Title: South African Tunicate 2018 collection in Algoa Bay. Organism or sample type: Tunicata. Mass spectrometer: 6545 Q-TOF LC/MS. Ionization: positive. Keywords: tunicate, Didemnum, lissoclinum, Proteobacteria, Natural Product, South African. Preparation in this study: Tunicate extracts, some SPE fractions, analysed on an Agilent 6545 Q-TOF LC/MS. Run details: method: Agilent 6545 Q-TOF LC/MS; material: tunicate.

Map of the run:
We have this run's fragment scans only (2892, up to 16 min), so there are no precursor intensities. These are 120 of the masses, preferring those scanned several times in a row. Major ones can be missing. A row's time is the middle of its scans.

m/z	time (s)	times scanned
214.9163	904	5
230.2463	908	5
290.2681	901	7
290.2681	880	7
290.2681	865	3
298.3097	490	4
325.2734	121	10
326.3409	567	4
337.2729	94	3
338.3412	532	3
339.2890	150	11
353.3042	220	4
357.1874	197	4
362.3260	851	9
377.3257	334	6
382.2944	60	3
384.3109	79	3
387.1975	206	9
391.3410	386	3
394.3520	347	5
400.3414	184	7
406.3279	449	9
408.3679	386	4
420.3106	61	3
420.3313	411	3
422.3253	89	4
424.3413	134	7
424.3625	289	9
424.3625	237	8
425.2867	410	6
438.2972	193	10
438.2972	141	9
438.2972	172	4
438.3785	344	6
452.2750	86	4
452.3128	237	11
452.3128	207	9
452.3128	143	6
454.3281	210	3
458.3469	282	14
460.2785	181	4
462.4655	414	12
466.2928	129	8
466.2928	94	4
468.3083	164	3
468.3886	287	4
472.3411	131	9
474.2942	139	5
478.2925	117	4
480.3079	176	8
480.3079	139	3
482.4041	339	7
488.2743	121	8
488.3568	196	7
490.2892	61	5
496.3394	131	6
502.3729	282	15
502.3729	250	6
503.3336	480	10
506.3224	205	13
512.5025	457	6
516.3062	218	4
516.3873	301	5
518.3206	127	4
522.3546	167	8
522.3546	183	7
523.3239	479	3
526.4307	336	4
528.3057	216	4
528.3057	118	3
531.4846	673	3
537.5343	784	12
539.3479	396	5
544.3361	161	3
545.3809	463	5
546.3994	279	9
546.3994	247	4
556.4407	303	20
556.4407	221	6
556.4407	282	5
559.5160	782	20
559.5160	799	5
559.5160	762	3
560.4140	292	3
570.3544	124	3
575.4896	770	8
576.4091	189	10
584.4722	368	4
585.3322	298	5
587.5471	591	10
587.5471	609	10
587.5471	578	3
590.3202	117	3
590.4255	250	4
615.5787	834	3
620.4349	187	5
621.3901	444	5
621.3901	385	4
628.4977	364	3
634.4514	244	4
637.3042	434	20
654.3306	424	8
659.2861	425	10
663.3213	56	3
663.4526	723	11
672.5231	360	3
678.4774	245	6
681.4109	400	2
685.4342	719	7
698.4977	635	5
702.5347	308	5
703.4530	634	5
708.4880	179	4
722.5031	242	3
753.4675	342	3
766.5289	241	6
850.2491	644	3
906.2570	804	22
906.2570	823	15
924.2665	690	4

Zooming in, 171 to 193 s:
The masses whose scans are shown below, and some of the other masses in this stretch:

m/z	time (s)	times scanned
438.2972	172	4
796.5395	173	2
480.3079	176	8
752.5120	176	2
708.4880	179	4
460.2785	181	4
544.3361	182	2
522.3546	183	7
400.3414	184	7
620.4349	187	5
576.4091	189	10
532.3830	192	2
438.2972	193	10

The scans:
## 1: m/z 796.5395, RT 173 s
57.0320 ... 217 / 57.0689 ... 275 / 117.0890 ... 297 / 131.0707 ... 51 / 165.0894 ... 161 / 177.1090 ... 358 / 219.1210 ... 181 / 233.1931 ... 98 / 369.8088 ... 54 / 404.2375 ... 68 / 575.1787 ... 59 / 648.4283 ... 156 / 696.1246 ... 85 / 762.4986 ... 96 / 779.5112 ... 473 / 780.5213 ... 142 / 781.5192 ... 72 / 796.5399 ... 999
Composition C40H78NO14+; not identified further. This scan alone may not settle the call.

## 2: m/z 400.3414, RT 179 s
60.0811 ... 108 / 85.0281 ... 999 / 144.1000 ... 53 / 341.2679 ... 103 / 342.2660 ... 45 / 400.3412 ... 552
Composition C23H46NO4+; not identified further. Confidence 1.00.
Annotated peaks: 400.3412 precursor; 341.2679 C20H37O4+; 85.0281 C4H5O2+; 60.0811 C3H10N+

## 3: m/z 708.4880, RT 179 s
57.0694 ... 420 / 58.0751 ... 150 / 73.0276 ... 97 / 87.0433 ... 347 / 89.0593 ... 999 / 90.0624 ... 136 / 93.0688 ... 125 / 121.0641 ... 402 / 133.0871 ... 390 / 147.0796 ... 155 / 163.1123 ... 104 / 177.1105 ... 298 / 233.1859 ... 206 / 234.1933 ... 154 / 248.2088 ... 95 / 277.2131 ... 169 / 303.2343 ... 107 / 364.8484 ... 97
Ion formula probably C36H70NO12+. This scan alone may not settle the call. Confidence 0.80.
Annotated peaks: 163.1123 C11H15O+; 147.0796 C10H11O+; 121.0641 C8H9O+; 93.0688 C7H9+; 89.0593 C4H9O2+; 87.0433 C4H7O2+; 73.0276 C3H5O2+; 57.0694 C4H9+

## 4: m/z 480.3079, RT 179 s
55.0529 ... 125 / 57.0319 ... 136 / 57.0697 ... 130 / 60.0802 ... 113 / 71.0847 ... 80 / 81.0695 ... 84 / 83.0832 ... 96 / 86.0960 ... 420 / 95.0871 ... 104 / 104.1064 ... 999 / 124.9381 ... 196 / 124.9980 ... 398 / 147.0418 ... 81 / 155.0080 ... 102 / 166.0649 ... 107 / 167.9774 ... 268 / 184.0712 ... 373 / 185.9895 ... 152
Likely the lipid LPC 15:1 (C23H46NO7P, [M+H]+).

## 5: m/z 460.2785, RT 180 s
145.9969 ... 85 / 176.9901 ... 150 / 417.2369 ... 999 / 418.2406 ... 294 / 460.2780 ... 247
A weak lead: LPE O-16:1, C21H44NO6P, [M+Na]+. Confidence 0.52.
Annotated peaks: 460.2780 precursor; 417.2369 C19H39NaO6P+; 145.9969 C2H6NNaO3P+

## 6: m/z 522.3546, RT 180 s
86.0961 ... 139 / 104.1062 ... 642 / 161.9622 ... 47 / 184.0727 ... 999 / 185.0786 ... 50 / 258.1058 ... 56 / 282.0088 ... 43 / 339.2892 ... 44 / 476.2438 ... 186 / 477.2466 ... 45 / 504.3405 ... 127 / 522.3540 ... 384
lysophosphatidylcholine; LPC 18:1; C26H52NO7P; [M+H]+.
Annotated peaks: 522.3540 precursor; 339.2892 C21H39O3+; 184.0727 C5H15NO4P+; 104.1062 C5H14NO+; 86.0961 C5H12N+

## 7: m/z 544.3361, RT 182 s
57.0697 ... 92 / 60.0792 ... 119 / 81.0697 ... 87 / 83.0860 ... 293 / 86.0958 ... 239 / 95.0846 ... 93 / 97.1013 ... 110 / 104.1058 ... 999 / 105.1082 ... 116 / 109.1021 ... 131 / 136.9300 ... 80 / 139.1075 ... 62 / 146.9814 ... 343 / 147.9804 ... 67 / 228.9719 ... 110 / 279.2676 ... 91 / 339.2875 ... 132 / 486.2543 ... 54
Elutes with scan 6, and together they fit one molecule, C26H52NO7P, as [M+H]+ there and [M+Na]+ here. That would make the ion C26H52NNaO7P+.

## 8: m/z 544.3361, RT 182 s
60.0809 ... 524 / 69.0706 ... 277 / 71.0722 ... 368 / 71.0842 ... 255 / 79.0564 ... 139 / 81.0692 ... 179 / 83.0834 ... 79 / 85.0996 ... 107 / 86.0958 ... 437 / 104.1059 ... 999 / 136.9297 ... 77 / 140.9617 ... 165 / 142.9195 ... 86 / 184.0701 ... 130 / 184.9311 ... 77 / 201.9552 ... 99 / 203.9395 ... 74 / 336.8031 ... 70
Comes out with scan 6, and the two masses fit one molecule, C26H52NO7P, as [M+H]+ there and [M+Na]+ here. That would make the ion C26H52NNaO7P+.
Annotated peaks: 140.9617 C4NO3P+•; 86.0958 C5H12N+; 81.0692 C6H9+; 69.0706 C5H9+; 60.0809 C3H10N+

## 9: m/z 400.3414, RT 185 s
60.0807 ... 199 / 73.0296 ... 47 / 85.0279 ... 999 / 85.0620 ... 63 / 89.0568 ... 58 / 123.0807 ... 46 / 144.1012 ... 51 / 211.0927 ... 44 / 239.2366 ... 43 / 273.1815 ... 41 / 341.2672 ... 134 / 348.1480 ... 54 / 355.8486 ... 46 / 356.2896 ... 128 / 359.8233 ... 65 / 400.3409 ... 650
Level 3: CAR 16:0 | C23H45NO4 | [M+H]+.
Annotated peaks: 400.3409 precursor; 341.2672 C20H37O4+; 239.2366 C16H31O+; 144.1012 C7H14NO2+; 123.0807 C8H11O+; 85.0279 C4H5O2+; 60.0807 C3H10N+

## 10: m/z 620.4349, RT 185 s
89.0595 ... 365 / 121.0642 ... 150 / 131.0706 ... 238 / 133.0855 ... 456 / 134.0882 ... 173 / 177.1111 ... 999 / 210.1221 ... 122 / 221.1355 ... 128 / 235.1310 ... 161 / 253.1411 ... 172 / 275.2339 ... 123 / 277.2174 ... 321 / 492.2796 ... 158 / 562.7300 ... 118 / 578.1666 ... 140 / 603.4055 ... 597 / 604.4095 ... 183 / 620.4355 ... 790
Likely formula C32H58O10 ([M+NH4]+, ion C32H62NO10+). This scan alone may not settle the call. Confidence 0.78.
Annotated peaks: 620.4355 precursor; 492.2796 C23H42NO10+; 277.2174 C18H29O2+; 177.1111 C8H17O4+; 133.0855 C6H13O3+; 131.0706 C6H11O3+; 121.0642 C8H9O+; 89.0595 C4H9O2+
Ranked candidates for C32H58O10 [M+NH4]+: CCCCCCCCc1ccc(OCCOCCOCCOCCOCCOCCOCCOCCOCCO)cc1, p=0.43; CC(C)CCCCCc1ccc(OCCOCCOCCOCCOCCOCCOCCOCCOCCO)cc1, p=0.09; something else, p=0.48

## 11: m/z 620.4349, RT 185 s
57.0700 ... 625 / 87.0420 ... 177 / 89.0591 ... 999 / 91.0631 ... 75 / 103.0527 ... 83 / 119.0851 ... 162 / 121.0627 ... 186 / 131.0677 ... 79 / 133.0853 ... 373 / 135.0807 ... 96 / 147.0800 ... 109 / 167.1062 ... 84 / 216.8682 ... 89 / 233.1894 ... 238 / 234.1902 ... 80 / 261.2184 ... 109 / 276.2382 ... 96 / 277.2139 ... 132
Tentatively CCCCCCCCc1ccc(OCCOCCOCCOCCOCCOCCOCCOCCOCCO)cc1 or a related isomer (C32H58O10, [M+NH4]+). Confidence 0.52.
Annotated peaks: 233.1894 C16H25O+; 167.1062 C10H15O2+; 147.0800 C10H11O+; 135.0807 C9H11O+; 133.0853 C6H13O3+; 119.0851 C9H11+; 89.0591 C4H9O2+; 57.0700 C4H9+

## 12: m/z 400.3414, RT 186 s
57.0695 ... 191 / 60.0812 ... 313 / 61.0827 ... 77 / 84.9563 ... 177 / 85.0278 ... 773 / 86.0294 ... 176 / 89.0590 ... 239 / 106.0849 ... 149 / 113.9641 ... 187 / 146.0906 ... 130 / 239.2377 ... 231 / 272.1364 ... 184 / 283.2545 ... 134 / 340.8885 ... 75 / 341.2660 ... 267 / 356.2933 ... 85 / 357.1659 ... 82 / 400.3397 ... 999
Fragments are those of a acylcarnitine. Mass fits CAR 16:0, C23H45NO4, as [M+H]+.
Annotated peaks: 400.3397 precursor; 239.2377 C16H31O+; 85.0278 C4H5O2+; 60.0812 C3H10N+; 57.0695 C4H9+

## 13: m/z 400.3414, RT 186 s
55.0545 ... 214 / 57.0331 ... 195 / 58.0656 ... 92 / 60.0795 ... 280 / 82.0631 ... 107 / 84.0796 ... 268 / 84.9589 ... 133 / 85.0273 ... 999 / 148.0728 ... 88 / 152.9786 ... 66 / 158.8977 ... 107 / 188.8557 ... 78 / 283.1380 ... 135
Composition C23H46NO4+; not identified further.

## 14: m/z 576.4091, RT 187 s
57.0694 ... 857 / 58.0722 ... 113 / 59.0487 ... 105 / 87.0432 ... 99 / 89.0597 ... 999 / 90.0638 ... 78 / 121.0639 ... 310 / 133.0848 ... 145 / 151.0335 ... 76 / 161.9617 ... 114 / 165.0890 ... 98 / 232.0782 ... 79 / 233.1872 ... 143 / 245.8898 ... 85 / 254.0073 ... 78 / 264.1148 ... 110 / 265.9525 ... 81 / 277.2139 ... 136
Likely formula C30H54O9 ([M+NH4]+, ion C30H58NO9+). This scan alone may not settle the call. Confidence 0.92.
Annotated peaks: 264.1148 C18H16O2+•; 121.0639 C8H9O+; 89.0597 C4H9O2+; 87.0432 C4H7O2+; 59.0487 C3H7O+; 57.0694 C4H9+
Ranked candidates for C30H54O9 [M+NH4]+: Anapoe-X-114, CC(C)(C)CC(C)(C)c1ccc(OCCOCCOCCOCCOCCOCCOCCOCCO)cc1, p=0.48; CCCCCCCCc1ccc(OCCOCCOCCOCCOCCOCCOCCOCCO)cc1, p=0.10; something else, p=0.42

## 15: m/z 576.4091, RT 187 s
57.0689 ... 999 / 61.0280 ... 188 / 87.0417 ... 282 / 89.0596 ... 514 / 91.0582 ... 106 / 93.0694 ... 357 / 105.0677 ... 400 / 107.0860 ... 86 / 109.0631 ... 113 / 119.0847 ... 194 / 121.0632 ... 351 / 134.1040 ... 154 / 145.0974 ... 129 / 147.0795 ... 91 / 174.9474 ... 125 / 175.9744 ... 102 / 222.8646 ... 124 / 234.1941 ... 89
Likely formula C30H54O9 ([M+NH4]+, ion C30H58NO9+). This scan alone may not settle the call. Confidence 0.92.
Annotated peaks: 147.0795 C10H11O+; 119.0847 C9H11+; 107.0860 C8H11+; 93.0694 C7H9+; 89.0596 C4H9O2+; 61.0280 C2H5O2+; 57.0689 C4H9+
Ranked candidates for C30H54O9 [M+NH4]+: Anapoe-X-114, CC(C)(C)CC(C)(C)c1ccc(OCCOCCOCCOCCOCCOCCOCCOCCO)cc1, p=0.48; CCCCCCCCc1ccc(OCCOCCOCCOCCOCCOCCOCCOCCO)cc1, p=0.10; something else, p=0.42

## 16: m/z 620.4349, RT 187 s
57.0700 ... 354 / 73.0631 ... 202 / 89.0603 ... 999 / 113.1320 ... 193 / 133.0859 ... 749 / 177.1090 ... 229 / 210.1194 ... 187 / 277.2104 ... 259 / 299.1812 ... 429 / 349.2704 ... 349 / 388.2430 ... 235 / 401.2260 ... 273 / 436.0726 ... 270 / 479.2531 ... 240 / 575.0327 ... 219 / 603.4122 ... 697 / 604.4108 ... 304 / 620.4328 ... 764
Ion formula probably C32H62NO10+. Confidence 0.58.
Annotated peaks: 620.4328 precursor; 603.4122 C32H59O10+; 133.0859 C6H13O3+; 113.1320 C8H17+; 89.0603 C4H9O2+; 57.0700 C4H9+

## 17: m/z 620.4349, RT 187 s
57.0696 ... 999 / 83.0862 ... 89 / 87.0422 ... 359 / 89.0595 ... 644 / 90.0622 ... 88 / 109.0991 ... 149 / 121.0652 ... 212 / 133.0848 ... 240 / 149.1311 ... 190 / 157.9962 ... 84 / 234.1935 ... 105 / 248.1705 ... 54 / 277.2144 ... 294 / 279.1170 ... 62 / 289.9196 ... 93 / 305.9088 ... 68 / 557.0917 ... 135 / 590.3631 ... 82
Likely formula C32H58O10 ([M+NH4]+, ion C32H62NO10+). This scan alone may not settle the call. Confidence 0.92.
Annotated peaks: 121.0652 C8H9O+; 89.0595 C4H9O2+; 83.0862 C6H11+; 57.0696 C4H9+
Ranked candidates for C32H58O10 [M+NH4]+: Igepal CA, CC(C)(C)CC(C)(C)c1ccc(OCCOCCOCCOCCOCCOCCOCCOCCOCCO)cc1, p=0.43; CCCCCCCCc1ccc(OCCOCCOCCOCCOCCOCCOCCOCCOCCO)cc1, p=0.09; something else, p=0.48

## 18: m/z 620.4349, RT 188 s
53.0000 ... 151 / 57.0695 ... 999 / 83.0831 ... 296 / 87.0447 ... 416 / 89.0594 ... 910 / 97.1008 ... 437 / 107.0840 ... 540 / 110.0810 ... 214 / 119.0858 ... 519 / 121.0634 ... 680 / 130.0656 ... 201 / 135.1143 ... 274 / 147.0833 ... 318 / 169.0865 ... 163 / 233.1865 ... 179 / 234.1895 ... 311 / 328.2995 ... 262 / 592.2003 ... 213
Composition C32H62NO10+; not identified further. This scan alone may not settle the call. Confidence 0.97.
Annotated peaks: 328.2995 C23H38N+; 169.0865 C9H13O3+; 119.0858 C9H11+; 97.1008 C7H13+; 89.0594 C4H9O2+; 87.0447 C4H7O2+; 57.0695 C4H9+

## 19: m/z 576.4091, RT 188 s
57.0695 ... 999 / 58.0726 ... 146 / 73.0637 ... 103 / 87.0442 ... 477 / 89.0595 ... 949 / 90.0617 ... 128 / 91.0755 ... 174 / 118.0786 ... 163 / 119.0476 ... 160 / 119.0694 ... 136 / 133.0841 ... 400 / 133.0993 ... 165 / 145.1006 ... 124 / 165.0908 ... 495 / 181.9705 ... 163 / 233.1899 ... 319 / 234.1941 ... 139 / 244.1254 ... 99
Likely formula C30H54O9 ([M+NH4]+, ion C30H58NO9+). Confidence 0.82. Likely class: Phenol ethers.
Annotated peaks: 233.1899 C16H25O+; 165.0908 C10H13O2+; 145.1006 C11H13+; 119.0694 C5H11O3+; 118.0786 C9H10+•; 91.0755 C4H11O2+; 89.0595 C4H9O2+; 87.0442 C4H7O2+; 57.0695 C4H9+
Ranked candidates for C30H54O9 [M+NH4]+: CCCCCCCCc1ccc(OCCOCCOCCOCCOCCOCCOCCOCCO)cc1, p=0.38; Anapoe-X-114, CC(C)(C)CC(C)(C)c1ccc(OCCOCCOCCOCCOCCOCCOCCOCCO)cc1, p=0.12; CCCCCCCCCCc1ccc(OC(O)COCCOCCOCCOCCOCCOCCO)cc1, p=0.05; something else, p=0.45

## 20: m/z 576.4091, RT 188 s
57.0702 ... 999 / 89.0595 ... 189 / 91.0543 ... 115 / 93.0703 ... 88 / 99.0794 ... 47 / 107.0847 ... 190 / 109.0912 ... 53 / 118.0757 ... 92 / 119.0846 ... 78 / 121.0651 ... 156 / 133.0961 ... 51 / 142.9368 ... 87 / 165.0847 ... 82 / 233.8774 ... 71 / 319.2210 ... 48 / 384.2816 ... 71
Likely formula C30H54O9 ([M+NH4]+, ion C30H58NO9+). This scan alone may not settle the call. Confidence 0.85.
Annotated peaks: 121.0651 C8H9O+; 119.0846 C9H11+; 107.0847 C8H11+; 99.0794 C6H11O+; 93.0703 C7H9+; 91.0543 C7H7+; 89.0595 C4H9O2+; 57.0702 C4H9+
Ranked candidates for C30H54O9 [M+NH4]+: Anapoe-X-114, CC(C)(C)CC(C)(C)c1ccc(OCCOCCOCCOCCOCCOCCOCCOCCO)cc1, p=0.43; CCCCCCCCc1ccc(OCCOCCOCCOCCOCCOCCOCCOCCO)cc1, p=0.09; something else, p=0.48

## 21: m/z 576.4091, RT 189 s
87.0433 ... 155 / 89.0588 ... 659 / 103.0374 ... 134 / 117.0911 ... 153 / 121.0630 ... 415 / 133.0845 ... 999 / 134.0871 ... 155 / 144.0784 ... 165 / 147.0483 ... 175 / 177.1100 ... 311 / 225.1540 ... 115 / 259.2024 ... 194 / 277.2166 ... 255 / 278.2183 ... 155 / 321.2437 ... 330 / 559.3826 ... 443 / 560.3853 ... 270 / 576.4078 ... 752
Composition C30H58NO9+; not identified further. This scan alone may not settle the call.

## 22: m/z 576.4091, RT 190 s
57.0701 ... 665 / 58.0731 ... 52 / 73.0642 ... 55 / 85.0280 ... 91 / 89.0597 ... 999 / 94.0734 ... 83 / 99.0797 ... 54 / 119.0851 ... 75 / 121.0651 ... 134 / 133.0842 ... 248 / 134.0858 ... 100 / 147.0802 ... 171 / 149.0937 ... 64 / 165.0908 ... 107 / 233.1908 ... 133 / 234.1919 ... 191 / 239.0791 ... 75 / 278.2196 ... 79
[M+NH4]+ of C30H54O9; best candidate, uncertain: Anapoe-X-114, CC(C)(C)CC(C)(C)c1ccc(OCCOCCOCCOCCOCCOCCOCCOCCO)cc1. Confidence 0.70.
Annotated peaks: 233.1908 C16H25O+; 165.0908 C10H13O2+; 147.0802 C10H11O+; 121.0651 C8H9O+; 119.0851 C9H11+; 99.0797 C6H11O+; 89.0597 C4H9O2+; 85.0280 C4H5O2+; 73.0642 C4H9O+; 57.0701 C4H9+
Ranked candidates for C30H54O9 [M+NH4]+: Anapoe-X-114, CC(C)(C)CC(C)(C)c1ccc(OCCOCCOCCOCCOCCOCCOCCOCCO)cc1, p=0.70; something else, p=0.30

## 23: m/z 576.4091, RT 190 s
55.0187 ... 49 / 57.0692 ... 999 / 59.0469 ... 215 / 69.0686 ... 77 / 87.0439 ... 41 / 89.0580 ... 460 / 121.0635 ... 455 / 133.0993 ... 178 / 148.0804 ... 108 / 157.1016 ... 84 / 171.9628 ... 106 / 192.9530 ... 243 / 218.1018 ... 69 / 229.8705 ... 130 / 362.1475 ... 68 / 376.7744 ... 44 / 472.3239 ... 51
Ion formula probably C30H58NO9+.

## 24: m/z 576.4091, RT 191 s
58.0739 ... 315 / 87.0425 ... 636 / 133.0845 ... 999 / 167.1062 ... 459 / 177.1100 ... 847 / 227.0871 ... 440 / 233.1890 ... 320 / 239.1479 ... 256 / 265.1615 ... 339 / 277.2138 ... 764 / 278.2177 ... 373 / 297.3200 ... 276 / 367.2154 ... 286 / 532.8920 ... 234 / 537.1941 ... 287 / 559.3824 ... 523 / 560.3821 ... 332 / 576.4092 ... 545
Composition C30H58NO9+; not identified further. This scan alone may not settle the call.

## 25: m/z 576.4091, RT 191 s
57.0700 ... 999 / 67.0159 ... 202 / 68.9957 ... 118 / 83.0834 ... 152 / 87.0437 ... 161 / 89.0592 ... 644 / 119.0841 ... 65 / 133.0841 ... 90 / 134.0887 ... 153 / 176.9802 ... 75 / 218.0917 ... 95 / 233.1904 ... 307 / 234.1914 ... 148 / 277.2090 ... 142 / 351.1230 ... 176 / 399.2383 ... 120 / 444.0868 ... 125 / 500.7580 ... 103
Ion formula probably C30H58NO9+. Confidence 0.53.
Annotated peaks: 233.1904 C16H25O+; 89.0592 C4H9O2+; 87.0437 C4H7O2+; 57.0700 C4H9+
Ranked candidates for C30H54O9 [M+NH4]+: CCCCCCCCc1ccc(OCCOCCOCCOCCOCCOCCOCCOCCO)cc1, p=0.17; Anapoe-X-114, CC(C)(C)CC(C)(C)c1ccc(OCCOCCOCCOCCOCCOCCOCCOCCO)cc1, p=0.06; something else, p=0.77

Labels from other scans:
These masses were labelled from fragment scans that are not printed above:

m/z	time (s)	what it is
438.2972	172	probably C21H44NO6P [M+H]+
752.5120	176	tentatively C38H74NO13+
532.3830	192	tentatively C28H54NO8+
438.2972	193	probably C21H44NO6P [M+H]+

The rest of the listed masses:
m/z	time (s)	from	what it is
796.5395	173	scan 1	probably C40H78NO14+
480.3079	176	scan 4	likely LPC 15:1, C23H46NO7P [M+H]+
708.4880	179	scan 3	tentatively C36H70NO12+
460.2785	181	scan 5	tentatively LPE O-16:1, C21H44NO6P [M+Na]+
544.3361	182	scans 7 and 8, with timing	probably [M+Na]+ of the molecule that gives 522.3546 (LPC 18:1)
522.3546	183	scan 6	LPC 18:1, C26H52NO7P [M+H]+
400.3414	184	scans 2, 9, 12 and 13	CAR 16:0, C23H45NO4 [M+H]+
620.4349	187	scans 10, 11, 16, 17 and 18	tentatively CCCCCCCCc1ccc(OCCOCCOCCOCCOCCOCCOCCOCCOCCO)cc1 or an isomer, C32H58O10 [M+NH4]+, usually a lab contaminant
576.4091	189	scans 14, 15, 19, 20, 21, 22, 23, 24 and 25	tentatively Anapoe-X-114, C30H54O9 [M+NH4]+, usually a lab contaminant

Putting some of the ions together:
- At 183 s, 2 masses probably come from one molecule, LPC 18:1 (C26H52NO7P): 522.3546 [M+H]+ and 544.3361 [M+Na]+.